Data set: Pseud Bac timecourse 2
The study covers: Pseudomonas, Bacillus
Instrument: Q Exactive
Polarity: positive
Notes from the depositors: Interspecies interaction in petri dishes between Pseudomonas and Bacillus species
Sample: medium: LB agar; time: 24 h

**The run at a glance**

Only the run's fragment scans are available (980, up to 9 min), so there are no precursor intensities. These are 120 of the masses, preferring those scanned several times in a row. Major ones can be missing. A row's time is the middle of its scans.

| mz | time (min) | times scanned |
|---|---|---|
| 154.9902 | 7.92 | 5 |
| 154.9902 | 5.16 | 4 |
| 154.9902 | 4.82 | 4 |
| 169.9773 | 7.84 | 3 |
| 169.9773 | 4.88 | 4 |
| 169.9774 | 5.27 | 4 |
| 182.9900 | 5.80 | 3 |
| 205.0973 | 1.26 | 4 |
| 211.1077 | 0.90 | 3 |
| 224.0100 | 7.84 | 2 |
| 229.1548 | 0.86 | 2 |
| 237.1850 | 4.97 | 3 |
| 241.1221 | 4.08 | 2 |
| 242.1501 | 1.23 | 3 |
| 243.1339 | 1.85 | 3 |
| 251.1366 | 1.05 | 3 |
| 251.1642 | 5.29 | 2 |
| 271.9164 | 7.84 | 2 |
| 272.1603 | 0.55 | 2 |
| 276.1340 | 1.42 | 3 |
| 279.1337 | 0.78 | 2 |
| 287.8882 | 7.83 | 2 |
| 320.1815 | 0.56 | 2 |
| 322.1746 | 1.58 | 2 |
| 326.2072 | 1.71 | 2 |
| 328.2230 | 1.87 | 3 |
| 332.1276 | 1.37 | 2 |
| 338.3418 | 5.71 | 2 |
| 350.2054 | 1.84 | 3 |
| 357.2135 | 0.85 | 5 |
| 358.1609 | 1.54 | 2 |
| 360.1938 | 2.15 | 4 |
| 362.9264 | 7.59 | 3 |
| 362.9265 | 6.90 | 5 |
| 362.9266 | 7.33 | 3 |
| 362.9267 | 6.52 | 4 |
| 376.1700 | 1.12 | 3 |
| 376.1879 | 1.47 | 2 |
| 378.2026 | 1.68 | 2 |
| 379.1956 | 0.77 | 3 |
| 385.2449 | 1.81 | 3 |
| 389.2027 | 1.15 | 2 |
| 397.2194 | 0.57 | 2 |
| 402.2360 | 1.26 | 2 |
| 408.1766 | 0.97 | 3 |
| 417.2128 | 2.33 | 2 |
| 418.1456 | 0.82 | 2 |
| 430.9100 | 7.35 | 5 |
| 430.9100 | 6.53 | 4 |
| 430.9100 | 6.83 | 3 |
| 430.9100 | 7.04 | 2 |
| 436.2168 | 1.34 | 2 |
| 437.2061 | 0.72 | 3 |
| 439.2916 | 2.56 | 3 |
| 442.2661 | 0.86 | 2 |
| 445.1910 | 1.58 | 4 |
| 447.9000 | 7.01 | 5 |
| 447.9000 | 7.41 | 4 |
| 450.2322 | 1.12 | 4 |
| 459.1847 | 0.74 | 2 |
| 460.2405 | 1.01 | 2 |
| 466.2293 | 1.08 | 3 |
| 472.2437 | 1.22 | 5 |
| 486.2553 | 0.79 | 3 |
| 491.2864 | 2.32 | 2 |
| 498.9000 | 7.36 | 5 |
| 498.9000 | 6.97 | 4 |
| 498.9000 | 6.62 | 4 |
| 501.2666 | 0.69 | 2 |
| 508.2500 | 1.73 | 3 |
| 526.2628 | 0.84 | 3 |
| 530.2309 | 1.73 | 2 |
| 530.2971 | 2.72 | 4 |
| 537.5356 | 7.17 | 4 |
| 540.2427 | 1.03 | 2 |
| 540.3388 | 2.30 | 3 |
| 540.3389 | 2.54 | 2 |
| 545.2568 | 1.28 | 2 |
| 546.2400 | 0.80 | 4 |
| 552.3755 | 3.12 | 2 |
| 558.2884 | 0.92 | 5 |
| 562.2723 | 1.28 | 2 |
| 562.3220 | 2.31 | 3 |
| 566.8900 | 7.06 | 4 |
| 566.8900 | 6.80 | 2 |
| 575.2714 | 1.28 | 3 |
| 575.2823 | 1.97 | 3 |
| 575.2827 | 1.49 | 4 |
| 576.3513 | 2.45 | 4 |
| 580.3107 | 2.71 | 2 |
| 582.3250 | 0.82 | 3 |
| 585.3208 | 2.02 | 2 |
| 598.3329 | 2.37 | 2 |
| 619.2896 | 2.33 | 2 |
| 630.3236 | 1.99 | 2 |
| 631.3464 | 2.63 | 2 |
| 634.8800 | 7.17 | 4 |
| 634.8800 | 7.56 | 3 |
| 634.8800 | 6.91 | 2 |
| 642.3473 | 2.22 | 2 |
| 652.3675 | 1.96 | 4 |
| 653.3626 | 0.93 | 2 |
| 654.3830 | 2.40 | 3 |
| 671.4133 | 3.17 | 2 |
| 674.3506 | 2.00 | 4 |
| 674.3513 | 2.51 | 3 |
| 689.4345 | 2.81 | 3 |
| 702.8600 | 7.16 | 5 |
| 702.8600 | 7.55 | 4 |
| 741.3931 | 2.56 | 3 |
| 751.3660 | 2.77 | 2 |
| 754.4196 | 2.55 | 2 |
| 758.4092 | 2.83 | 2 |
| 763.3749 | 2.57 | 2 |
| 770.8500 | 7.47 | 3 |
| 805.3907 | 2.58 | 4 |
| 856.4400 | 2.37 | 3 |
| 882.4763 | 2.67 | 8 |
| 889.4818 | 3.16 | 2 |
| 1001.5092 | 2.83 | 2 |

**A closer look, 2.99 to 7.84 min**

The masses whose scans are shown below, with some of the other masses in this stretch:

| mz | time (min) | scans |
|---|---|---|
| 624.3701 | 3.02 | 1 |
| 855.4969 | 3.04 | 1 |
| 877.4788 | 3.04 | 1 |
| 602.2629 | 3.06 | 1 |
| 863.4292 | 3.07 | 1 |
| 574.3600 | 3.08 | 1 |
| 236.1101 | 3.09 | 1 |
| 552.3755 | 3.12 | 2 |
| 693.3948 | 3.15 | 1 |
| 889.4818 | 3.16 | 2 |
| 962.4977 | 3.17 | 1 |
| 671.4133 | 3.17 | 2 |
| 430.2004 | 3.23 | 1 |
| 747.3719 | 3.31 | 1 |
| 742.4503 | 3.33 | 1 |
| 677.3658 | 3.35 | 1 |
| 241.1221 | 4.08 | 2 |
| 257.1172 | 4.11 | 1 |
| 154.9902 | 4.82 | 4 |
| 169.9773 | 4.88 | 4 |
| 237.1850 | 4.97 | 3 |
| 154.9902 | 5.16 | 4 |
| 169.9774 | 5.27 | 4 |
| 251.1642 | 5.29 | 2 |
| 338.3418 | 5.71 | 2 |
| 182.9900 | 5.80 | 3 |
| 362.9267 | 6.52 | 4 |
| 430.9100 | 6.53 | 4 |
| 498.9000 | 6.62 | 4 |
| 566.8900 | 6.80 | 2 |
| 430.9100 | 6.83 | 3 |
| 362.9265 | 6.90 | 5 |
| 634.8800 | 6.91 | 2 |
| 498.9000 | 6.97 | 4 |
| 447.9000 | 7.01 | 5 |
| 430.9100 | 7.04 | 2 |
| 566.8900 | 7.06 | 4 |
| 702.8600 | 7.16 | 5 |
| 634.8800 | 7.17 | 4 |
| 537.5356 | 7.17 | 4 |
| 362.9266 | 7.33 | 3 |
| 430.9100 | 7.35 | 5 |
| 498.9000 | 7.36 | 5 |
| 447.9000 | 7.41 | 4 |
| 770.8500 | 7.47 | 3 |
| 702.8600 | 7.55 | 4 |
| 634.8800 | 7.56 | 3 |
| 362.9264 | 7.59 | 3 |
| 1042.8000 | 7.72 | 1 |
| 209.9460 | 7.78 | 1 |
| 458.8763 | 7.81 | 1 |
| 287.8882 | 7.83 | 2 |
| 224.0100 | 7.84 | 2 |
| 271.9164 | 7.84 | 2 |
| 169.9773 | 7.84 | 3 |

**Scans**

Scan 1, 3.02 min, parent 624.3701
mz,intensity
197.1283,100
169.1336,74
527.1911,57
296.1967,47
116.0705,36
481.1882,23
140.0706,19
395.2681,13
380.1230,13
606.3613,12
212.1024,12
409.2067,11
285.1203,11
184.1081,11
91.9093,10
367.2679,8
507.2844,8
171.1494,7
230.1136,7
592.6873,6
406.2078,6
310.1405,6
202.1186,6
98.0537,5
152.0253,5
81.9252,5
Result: C29H50N7O8+; most likely C29H49N7O8 as [M+H]+. No structure assigned.
Annotated peaks:
606.3613 C29H48N7O7+
406.2078 C19H28N5O5+
380.1230 C17H20N2O8+•
296.1967 C15H26N3O3+
285.1203 C11H17N4O5+
230.1136 C9H16N3O4+
212.1024 C9H14N3O3+
202.1186 C8H16N3O3+
197.1283 C10H17N2O2+
184.1081 C8H14N3O2+
171.1494 C9H19N2O+
169.1336 C9H17N2O+
140.0706 C7H10NO2+
116.0705 C5H10NO2+

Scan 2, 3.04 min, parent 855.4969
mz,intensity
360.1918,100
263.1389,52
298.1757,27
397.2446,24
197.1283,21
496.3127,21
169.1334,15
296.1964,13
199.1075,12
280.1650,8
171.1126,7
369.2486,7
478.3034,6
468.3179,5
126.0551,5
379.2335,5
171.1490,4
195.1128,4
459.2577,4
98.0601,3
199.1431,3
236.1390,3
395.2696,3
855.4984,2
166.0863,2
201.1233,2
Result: Tentatively CC(C)C(NC(=O)C(NC(=O)C1CCCN1C(=O)C(N)C(C)O)C(C)C)C(=O)NC(C(=O)N1CCCC1C(=O)N1CCCC1C(=O)NC(Cc1ccccc1)C(=O)O)C(C)C or a related isomer (C43H66N8O10, [M+H]+). Class: Polypeptides.
Annotated peaks:
855.4984 precursor
478.3034 C24H40N5O5+
298.1757 C14H24N3O4+
296.1964 C15H26N3O3+
280.1650 C14H22N3O3+
263.1389 C14H19N2O3+
199.1075 C9H15N2O3+
197.1283 C10H17N2O2+
171.1126 C8H15N2O2+
169.1334 C9H17N2O+
126.0551 C6H8NO2+

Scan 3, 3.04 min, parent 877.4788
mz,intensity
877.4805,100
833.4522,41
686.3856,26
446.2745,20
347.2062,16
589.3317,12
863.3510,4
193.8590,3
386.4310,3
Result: Appears at about the same time as scan 2, and the two masses fit one molecule, C43H66N8O10, as [M+H]+ there and [M+Na]+ here. Tentatively CC(C)C(NC(=O)C(NC(=O)C1CCCN1C(=O)C(N)C(C)O)C(C)C)C(=O)NC(C(=O)N1CCCC1C(=O)N1CCCC1C(=O)NC(Cc1ccccc1)C(=O)O)C(C)C or a related isomer (C43H66N8O10, [M+Na]+).
Candidates for C43H66N8O10 [M+Na]+, with the chance of each:
CC(C)C(NC(=O)C(NC(=O)C1CCCN1C(=O)C(N)C(C)O)C(C)C)C(=O)NC(C(=O)N1CCCC1C(=O)N1CCCC1C(=O)NC(Cc1ccccc1)C(=O)O)C(C)C, p=29%
something else, p=71%

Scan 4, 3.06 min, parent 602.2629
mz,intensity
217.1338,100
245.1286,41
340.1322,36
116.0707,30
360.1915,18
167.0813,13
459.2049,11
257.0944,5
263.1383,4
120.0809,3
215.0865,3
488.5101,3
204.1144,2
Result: C29H40N5O7S+; most likely C29H39N5O7S as [M+H]+. No structure assigned.
Candidates for C29H39N5O7S [M+H]+, with the chance of each:
CSCCC(NC(=O)C1CCC(=O)N1)C(=O)N1CCCC1C(=O)NC(Cc1ccccc1)C(=O)N1CCCC1C(=O)O (in silico), p=22%
something else, p=78%
Annotated peaks:
459.2049 C23H31N4O4S+
340.1322 C15H22N3O4S+
245.1286 C14H17N2O2+
217.1338 C13H17N2O+
167.0813 C8H11N2O2+
116.0707 C5H10NO2+

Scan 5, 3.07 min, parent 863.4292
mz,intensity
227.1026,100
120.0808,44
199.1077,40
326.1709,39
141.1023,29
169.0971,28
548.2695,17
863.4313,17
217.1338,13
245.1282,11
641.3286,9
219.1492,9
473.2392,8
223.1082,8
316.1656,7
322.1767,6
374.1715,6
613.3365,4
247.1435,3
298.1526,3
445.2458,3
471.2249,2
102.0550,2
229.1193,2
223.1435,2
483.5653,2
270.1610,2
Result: C43H59N8O11+; most likely C43H58N8O11 as [M+H]+. No structure assigned.
Annotated peaks:
863.4313 precursor
641.3286 C32H45N6O8+
326.1709 C15H24N3O5+
316.1656 C17H22N3O3+
245.1282 C14H17N2O2+
227.1026 C10H15N2O4+
223.1082 C11H15N2O3+
219.1492 C13H19N2O+
217.1338 C13H17N2O+
199.1077 C9H15N2O3+
169.0971 C8H13N2O2+
141.1023 C7H13N2O+
120.0808 C8H10N+

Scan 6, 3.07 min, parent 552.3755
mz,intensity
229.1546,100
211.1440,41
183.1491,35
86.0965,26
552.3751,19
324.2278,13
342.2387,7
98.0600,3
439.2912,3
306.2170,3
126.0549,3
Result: C28H50N5O6+; most likely C28H49N5O6 as [M+H]+. No structure assigned. Class: Carboxylic acids and derivatives.
Candidates for C28H49N5O6 [M+H]+, with the chance of each:
CC(C)CC(N)C(=O)N1CCCC1C(=O)NC(CC(C)C)C(=O)N1CCCC1C(=O)NC(CC(C)C)C(=O)O, p=33%
CCC(C)C(N)C(=O)N1CCCC1C(=O)NC(C(=O)N1CCCC1C(=O)NC(C(=O)O)C(C)CC)C(C)CC (in silico), p=10%
something else, p=57%
Annotated peaks:
552.3751 precursor
342.2387 C17H32N3O4+
324.2278 C17H30N3O3+
229.1546 C11H21N2O3+
211.1440 C11H19N2O2+
183.1491 C10H19N2O+
86.0965 C5H12N+

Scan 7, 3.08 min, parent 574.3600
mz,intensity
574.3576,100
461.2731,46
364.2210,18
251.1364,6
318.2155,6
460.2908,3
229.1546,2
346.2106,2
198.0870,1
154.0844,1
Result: C28H49N5NaO6+; most likely C28H49N5O6 as [M+Na]+. No structure assigned.
Candidates for C28H49N5O6 [M+Na]+, with the chance of each:
CCC(C)C(N)C(=O)N1CCCC1C(=O)NC(C(=O)N1CCCC1C(=O)NC(C(=O)O)C(C)CC)C(C)CC (in silico), p=14%
CC(C)CC(N)C(=O)N1CCCC1C(=O)NC(CC(C)C)C(=O)N1CCCC1C(=O)NC(CC(C)C)C(=O)O, p=7%
something else, p=79%
Annotated peaks:
574.3576 precursor
461.2731 C22H38N4NaO5+
364.2210 C17H31N3NaO4+
318.2155 C16H29N3NaO2+
251.1364 C11H20N2NaO3+
229.1546 C11H21N2O3+

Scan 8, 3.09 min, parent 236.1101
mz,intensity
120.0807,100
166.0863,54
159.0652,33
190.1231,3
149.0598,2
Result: By mass alone: 120.0807 C8H10N+. No confident formula. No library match.

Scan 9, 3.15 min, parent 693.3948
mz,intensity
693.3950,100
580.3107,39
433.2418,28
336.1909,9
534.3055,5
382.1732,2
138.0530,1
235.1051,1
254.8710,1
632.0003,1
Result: C35H54N6NaO7+; most likely C35H54N6O7 as [M+Na]+. No structure assigned. Class: Polypeptides.
Candidates for C35H54N6O7 [M+Na]+, with the chance of each:
CC(C)CC(NC(=O)C(Cc1ccccc1)NC(=O)C1CCCN1C(=O)C1CCCN1C(=O)C(NC(=O)C(N)C(C)C)C(C)C)C(=O)O, p=45%
CCC(C)C(NC(=O)C(Cc1ccccc1)NC(=O)C1CCCN1C(=O)C1CCCN1C(=O)C(NC(=O)C(N)C(C)C)C(C)C)C(=O)O (in silico), p=5%
something else, p=50%
Annotated peaks:
693.3950 precursor
336.1909 C17H26N3O4+

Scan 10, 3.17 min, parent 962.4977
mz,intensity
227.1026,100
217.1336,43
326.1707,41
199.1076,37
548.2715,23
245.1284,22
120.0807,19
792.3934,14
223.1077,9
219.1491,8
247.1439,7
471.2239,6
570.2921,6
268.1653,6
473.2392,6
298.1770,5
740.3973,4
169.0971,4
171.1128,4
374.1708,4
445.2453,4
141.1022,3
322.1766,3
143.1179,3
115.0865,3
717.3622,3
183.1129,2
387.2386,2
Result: C48H68N9O12+; most likely C48H67N9O12 as [M+H]+. No structure assigned. Class: Carboxylic acids and derivatives.
Candidates for C48H67N9O12 [M+H]+, with the chance of each:
CC(NC(=O)C(N)C(C)C)C(=O)N1CCCC1C(=O)NC(Cc1ccccc1)C(=O)N1CCCC1C(=O)NC(CCC(=O)O)C(=O)NC(C(=O)NC(Cc1ccccc1)C(=O)NCC(=O)O)C(C)C (in silico), p=11%
something else, p=89%
Annotated peaks:
326.1707 C15H24N3O5+
268.1653 C13H22N3O3+
247.1439 C14H19N2O2+
245.1284 C14H17N2O2+
227.1026 C10H15N2O4+
223.1077 C11H15N2O3+
219.1491 C13H19N2O+
217.1336 C13H17N2O+
199.1076 C9H15N2O3+
171.1128 C8H15N2O2+
169.0971 C8H13N2O2+
120.0807 C8H10N+

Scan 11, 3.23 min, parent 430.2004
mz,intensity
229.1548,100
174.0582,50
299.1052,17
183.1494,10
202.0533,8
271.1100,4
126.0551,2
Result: C19H32N3O6S+; most likely C19H31N3O6S as [M+H]+. No structure assigned. Class: Carboxylic acids and derivatives.
Annotated peaks:
299.1052 C13H19N2O4S+
229.1548 C11H21N2O3+
202.0533 C8H12NO3S+
183.1494 C10H19N2O+
174.0582 C7H12NO2S+

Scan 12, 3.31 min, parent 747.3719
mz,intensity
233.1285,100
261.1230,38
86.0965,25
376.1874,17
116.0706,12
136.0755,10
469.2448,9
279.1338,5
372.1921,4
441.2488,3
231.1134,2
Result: C39H51N6O9+; most likely C39H50N6O9 as [M+H]+. No structure assigned. Class: Polypeptides.
Candidates for C39H50N6O9 [M+H]+, with the chance of each:
CC(C)CC(NC(=O)C(Cc1ccccc1)NC(=O)C1CCC(=O)N1)C(=O)N1CCCC1C(=O)NC(Cc1ccc(O)cc1)C(=O)N1CCCC1C(=O)O (in silico), p=18%
something else, p=82%
Annotated peaks:
376.1874 C19H26N3O5+
372.1921 C20H26N3O4+
279.1338 C14H19N2O4+
261.1230 C14H17N2O3+
233.1285 C13H17N2O2+
136.0755 C8H10NO+
116.0706 C5H10NO2+
86.0965 C5H12N+

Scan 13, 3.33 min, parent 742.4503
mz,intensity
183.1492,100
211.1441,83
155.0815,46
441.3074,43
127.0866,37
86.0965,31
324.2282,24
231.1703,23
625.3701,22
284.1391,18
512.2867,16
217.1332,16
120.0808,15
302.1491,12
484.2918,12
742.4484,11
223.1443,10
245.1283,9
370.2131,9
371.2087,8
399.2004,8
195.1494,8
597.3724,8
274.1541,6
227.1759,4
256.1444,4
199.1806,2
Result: C38H60N7O8+; most likely C38H59N7O8 as [M+H]+. No structure assigned. Class: Polypeptides.
Candidates for C38H59N7O8 [M+H]+, with the chance of each:
CCC(C)C(NC(=O)C(NC(=O)C1CCCN1C(=O)C(Cc1ccccc1)NC(=O)C1CCCN1C(=O)CN)C(C)CC)C(=O)NC(C(=O)O)C(C)C, p=48%
CCC(C)C(NC(=O)C1CCCN1C(=O)C(Cc1ccccc1)NC(=O)C1CCCN1C(=O)CN)C(=O)NC(CC(C)C)C(=O)NC(C(=O)O)C(C)C, p=12%
something else, p=40%
Annotated peaks:
742.4484 precursor
625.3701 C33H49N6O6+
512.2867 C27H38N5O5+
441.3074 C22H41N4O5+
371.2087 C20H27N4O3+
370.2131 C21H28N3O3+
324.2282 C17H30N3O3+
302.1491 C16H20N3O3+
284.1391 C16H18N3O2+
256.1444 C15H18N3O+
245.1283 C14H17N2O2+
231.1703 C11H23N2O3+
227.1759 C12H23N2O2+
223.1443 C12H19N2O2+
217.1332 C13H17N2O+
211.1441 C11H19N2O2+
195.1494 C11H19N2O+
183.1492 C10H19N2O+
155.0815 C7H11N2O2+
127.0866 C6H11N2O+
120.0808 C8H10N+
86.0965 C5H12N+

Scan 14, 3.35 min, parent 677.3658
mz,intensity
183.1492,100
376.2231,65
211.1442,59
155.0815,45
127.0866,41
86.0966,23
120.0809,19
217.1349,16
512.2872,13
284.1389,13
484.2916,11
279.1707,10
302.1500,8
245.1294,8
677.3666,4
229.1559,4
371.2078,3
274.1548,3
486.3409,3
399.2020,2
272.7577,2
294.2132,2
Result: C36H49N6O7+; most likely C36H48N6O7 as [M+H]+. No structure assigned. Class: Polypeptides.
Annotated peaks:
677.3666 precursor
512.2872 C27H38N5O5+
484.2916 C26H38N5O4+
376.2231 C20H30N3O4+
302.1500 C16H20N3O3+
284.1389 C16H18N3O2+
279.1707 C15H23N2O3+
245.1294 C14H17N2O2+
211.1442 C11H19N2O2+
183.1492 C10H19N2O+
155.0815 C7H11N2O2+
127.0866 C6H11N2O+
120.0809 C8H10N+
86.0966 C5H12N+

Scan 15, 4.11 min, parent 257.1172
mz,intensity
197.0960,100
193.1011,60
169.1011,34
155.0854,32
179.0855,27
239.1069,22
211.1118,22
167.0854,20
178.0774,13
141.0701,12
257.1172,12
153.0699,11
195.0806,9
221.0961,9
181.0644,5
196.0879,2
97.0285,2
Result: The ion is C16H17O3+.
Candidates, with the chance of each:
2-(6-oxo-7,8,9,10-tetrahydrophenanthren-8a-yl)acetic acid, O=C(O)CC12CCC(=O)C=C1c1ccccc1CC2 as [M+H]+, p=7%
3-[1-(2-carboxyethyl)-4H-naphthalen-1-yl]propanoic acid, O=C(O)CCC1(CCC(=O)O)C=CCc2ccccc21 as [M+H-H2O]+, p=4%
2-(4-methyl-1,2-dihydrobenzo[f]isochromen-4-yl)acetic acid, CC1(CC(=O)O)OCCc2c1ccc1ccccc21 as [M+H]+, p=4%
O=C(O)CC1CC2CCc3ccccc3C2=CC1=O as [M+H]+, p=3%
something else, p=82%
Annotated peaks:
257.1172 precursor
239.1069 C16H15O2+
221.0961 C16H13O+
211.1118 C15H15O+
197.0960 C14H13O+
195.0806 C14H11O+
193.1011 C15H13+
181.0644 C13H9O+
179.0855 C14H11+
178.0774 C14H10+•
169.1011 C13H13+
167.0854 C13H11+
155.0854 C12H11+
153.0699 C12H9+
141.0701 C11H9+

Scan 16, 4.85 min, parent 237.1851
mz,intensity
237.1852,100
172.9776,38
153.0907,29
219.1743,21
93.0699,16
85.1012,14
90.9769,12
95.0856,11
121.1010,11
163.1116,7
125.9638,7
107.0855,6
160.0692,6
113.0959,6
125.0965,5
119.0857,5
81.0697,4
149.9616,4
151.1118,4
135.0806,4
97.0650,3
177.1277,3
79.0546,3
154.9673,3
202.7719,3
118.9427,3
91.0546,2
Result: The ion is C15H25O2+.
Annotated peaks:
237.1852 precursor
219.1743 C15H23O+
177.1277 C12H17O+
163.1116 C11H15O+
153.0907 C9H13O2+
151.1118 C10H15O+
135.0806 C9H11O+
125.0965 C8H13O+
121.1010 C9H13+
119.0857 C9H11+
113.0959 C7H13O+
107.0855 C8H11+
97.0650 C6H9O+
95.0856 C7H11+
93.0699 C7H9+
91.0546 C7H7+
85.1012 C6H13+
81.0697 C6H9+
79.0546 C6H7+

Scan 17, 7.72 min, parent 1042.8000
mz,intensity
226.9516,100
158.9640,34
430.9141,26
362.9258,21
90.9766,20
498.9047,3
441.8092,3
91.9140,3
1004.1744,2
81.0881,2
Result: Reads as salt cluster ion.

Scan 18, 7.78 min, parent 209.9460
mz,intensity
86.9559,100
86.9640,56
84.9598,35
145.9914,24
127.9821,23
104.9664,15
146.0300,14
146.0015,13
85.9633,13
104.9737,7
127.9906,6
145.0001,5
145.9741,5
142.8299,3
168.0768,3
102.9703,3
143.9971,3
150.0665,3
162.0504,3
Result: Reads as inorganic or metal-containing ion.

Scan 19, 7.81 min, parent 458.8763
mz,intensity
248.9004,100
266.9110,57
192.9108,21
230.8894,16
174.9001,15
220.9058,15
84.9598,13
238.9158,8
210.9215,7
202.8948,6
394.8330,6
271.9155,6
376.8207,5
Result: Reads as inorganic or metal-containing ion.

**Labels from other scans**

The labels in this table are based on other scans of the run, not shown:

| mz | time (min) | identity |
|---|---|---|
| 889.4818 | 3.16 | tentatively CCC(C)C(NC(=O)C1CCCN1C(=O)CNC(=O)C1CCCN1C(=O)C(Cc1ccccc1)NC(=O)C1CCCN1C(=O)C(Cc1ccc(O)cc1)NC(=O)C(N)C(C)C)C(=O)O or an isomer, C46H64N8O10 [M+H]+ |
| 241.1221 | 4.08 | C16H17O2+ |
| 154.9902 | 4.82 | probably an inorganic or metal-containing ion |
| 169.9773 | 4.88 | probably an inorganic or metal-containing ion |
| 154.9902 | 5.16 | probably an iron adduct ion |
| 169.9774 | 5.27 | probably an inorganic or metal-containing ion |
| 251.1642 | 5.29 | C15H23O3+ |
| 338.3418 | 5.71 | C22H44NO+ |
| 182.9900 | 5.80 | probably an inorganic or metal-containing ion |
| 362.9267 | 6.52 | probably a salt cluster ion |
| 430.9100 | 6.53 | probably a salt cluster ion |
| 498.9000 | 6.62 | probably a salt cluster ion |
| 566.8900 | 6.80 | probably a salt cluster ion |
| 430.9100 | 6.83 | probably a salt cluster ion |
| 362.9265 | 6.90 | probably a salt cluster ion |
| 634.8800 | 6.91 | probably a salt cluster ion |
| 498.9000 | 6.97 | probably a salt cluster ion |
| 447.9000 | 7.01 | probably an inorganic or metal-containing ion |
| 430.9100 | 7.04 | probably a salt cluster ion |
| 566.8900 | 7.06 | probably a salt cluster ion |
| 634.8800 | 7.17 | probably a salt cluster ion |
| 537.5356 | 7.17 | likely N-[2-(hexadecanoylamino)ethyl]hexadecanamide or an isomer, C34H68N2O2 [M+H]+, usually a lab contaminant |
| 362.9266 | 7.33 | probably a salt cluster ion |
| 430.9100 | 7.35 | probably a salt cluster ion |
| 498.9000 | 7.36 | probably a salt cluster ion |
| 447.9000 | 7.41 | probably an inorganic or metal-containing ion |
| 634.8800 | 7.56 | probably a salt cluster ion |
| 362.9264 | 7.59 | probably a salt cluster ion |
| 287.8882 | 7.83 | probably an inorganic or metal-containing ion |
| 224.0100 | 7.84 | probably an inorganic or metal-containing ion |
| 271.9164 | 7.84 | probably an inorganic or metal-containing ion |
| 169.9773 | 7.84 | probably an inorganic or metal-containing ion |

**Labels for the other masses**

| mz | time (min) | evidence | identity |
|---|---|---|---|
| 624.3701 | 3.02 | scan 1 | probably C29H49N7O8 [M+H]+ |
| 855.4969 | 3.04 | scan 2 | tentatively CC(C)C(NC(=O)C(NC(=O)C1CCCN1C(=O)C(N)C(C)O)C(C)C)C(=O)NC(C(=O)N1CCCC1C(=O)N1CCCC1C(=O)NC(Cc1ccccc1)C(=O)O)C(C)C or an isomer, C43H66N8O10 [M+H]+ |
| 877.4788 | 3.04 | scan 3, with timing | probably [M+Na]+ of the molecule that gives 855.4969 (C43H66N8O10) |
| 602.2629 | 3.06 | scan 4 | probably C29H39N5O7S [M+H]+ |
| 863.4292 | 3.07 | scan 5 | probably C43H58N8O11 [M+H]+ |
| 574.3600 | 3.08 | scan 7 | probably C28H49N5O6 [M+Na]+ |
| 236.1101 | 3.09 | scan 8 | unassigned |
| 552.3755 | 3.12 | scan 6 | probably C28H49N5O6 [M+H]+ |
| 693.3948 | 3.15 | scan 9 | probably C35H54N6O7 [M+Na]+ |
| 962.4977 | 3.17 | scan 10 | probably C48H67N9O12 [M+H]+ |
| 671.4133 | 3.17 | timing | probably [M+H]+ of the molecule that gives 693.3948 (C35H54N6O7) |
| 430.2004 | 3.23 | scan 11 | probably C19H31N3O6S [M+H]+ |
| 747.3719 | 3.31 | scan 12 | probably C39H50N6O9 [M+H]+ |
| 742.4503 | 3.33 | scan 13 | probably C38H59N7O8 [M+H]+ |
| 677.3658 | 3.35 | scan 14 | probably C36H48N6O7 [M+H]+ |
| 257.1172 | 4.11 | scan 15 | C16H17O3+ |
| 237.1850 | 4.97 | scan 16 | C15H25O2+ |
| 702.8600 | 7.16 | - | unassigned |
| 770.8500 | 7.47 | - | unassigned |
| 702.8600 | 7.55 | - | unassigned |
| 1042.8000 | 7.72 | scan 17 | probably a salt cluster ion |
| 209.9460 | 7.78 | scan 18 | probably an inorganic or metal-containing ion |
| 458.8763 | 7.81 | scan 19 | probably an inorganic or metal-containing ion |

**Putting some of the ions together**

- At 3.04 min, 2 masses probably come from one molecule, tentatively CC(C)C(NC(=O)C(NC(=O)C1CCCN1C(=O)C(N)C(C)O)C(C)C)C(=O)NC(C(=O)N1CCCC1C(=O)N1CCCC1C(=O)NC(Cc1ccccc1)C(=O)O)C(C)C or an isomer (C43H66N8O10): 855.4969 [M+H]+ and 877.4788 [M+Na]+.
- At 3.15 min, 2 masses probably come from one molecule, C35H54N6O7: 693.3948 [M+Na]+ and 671.4133 [M+H]+.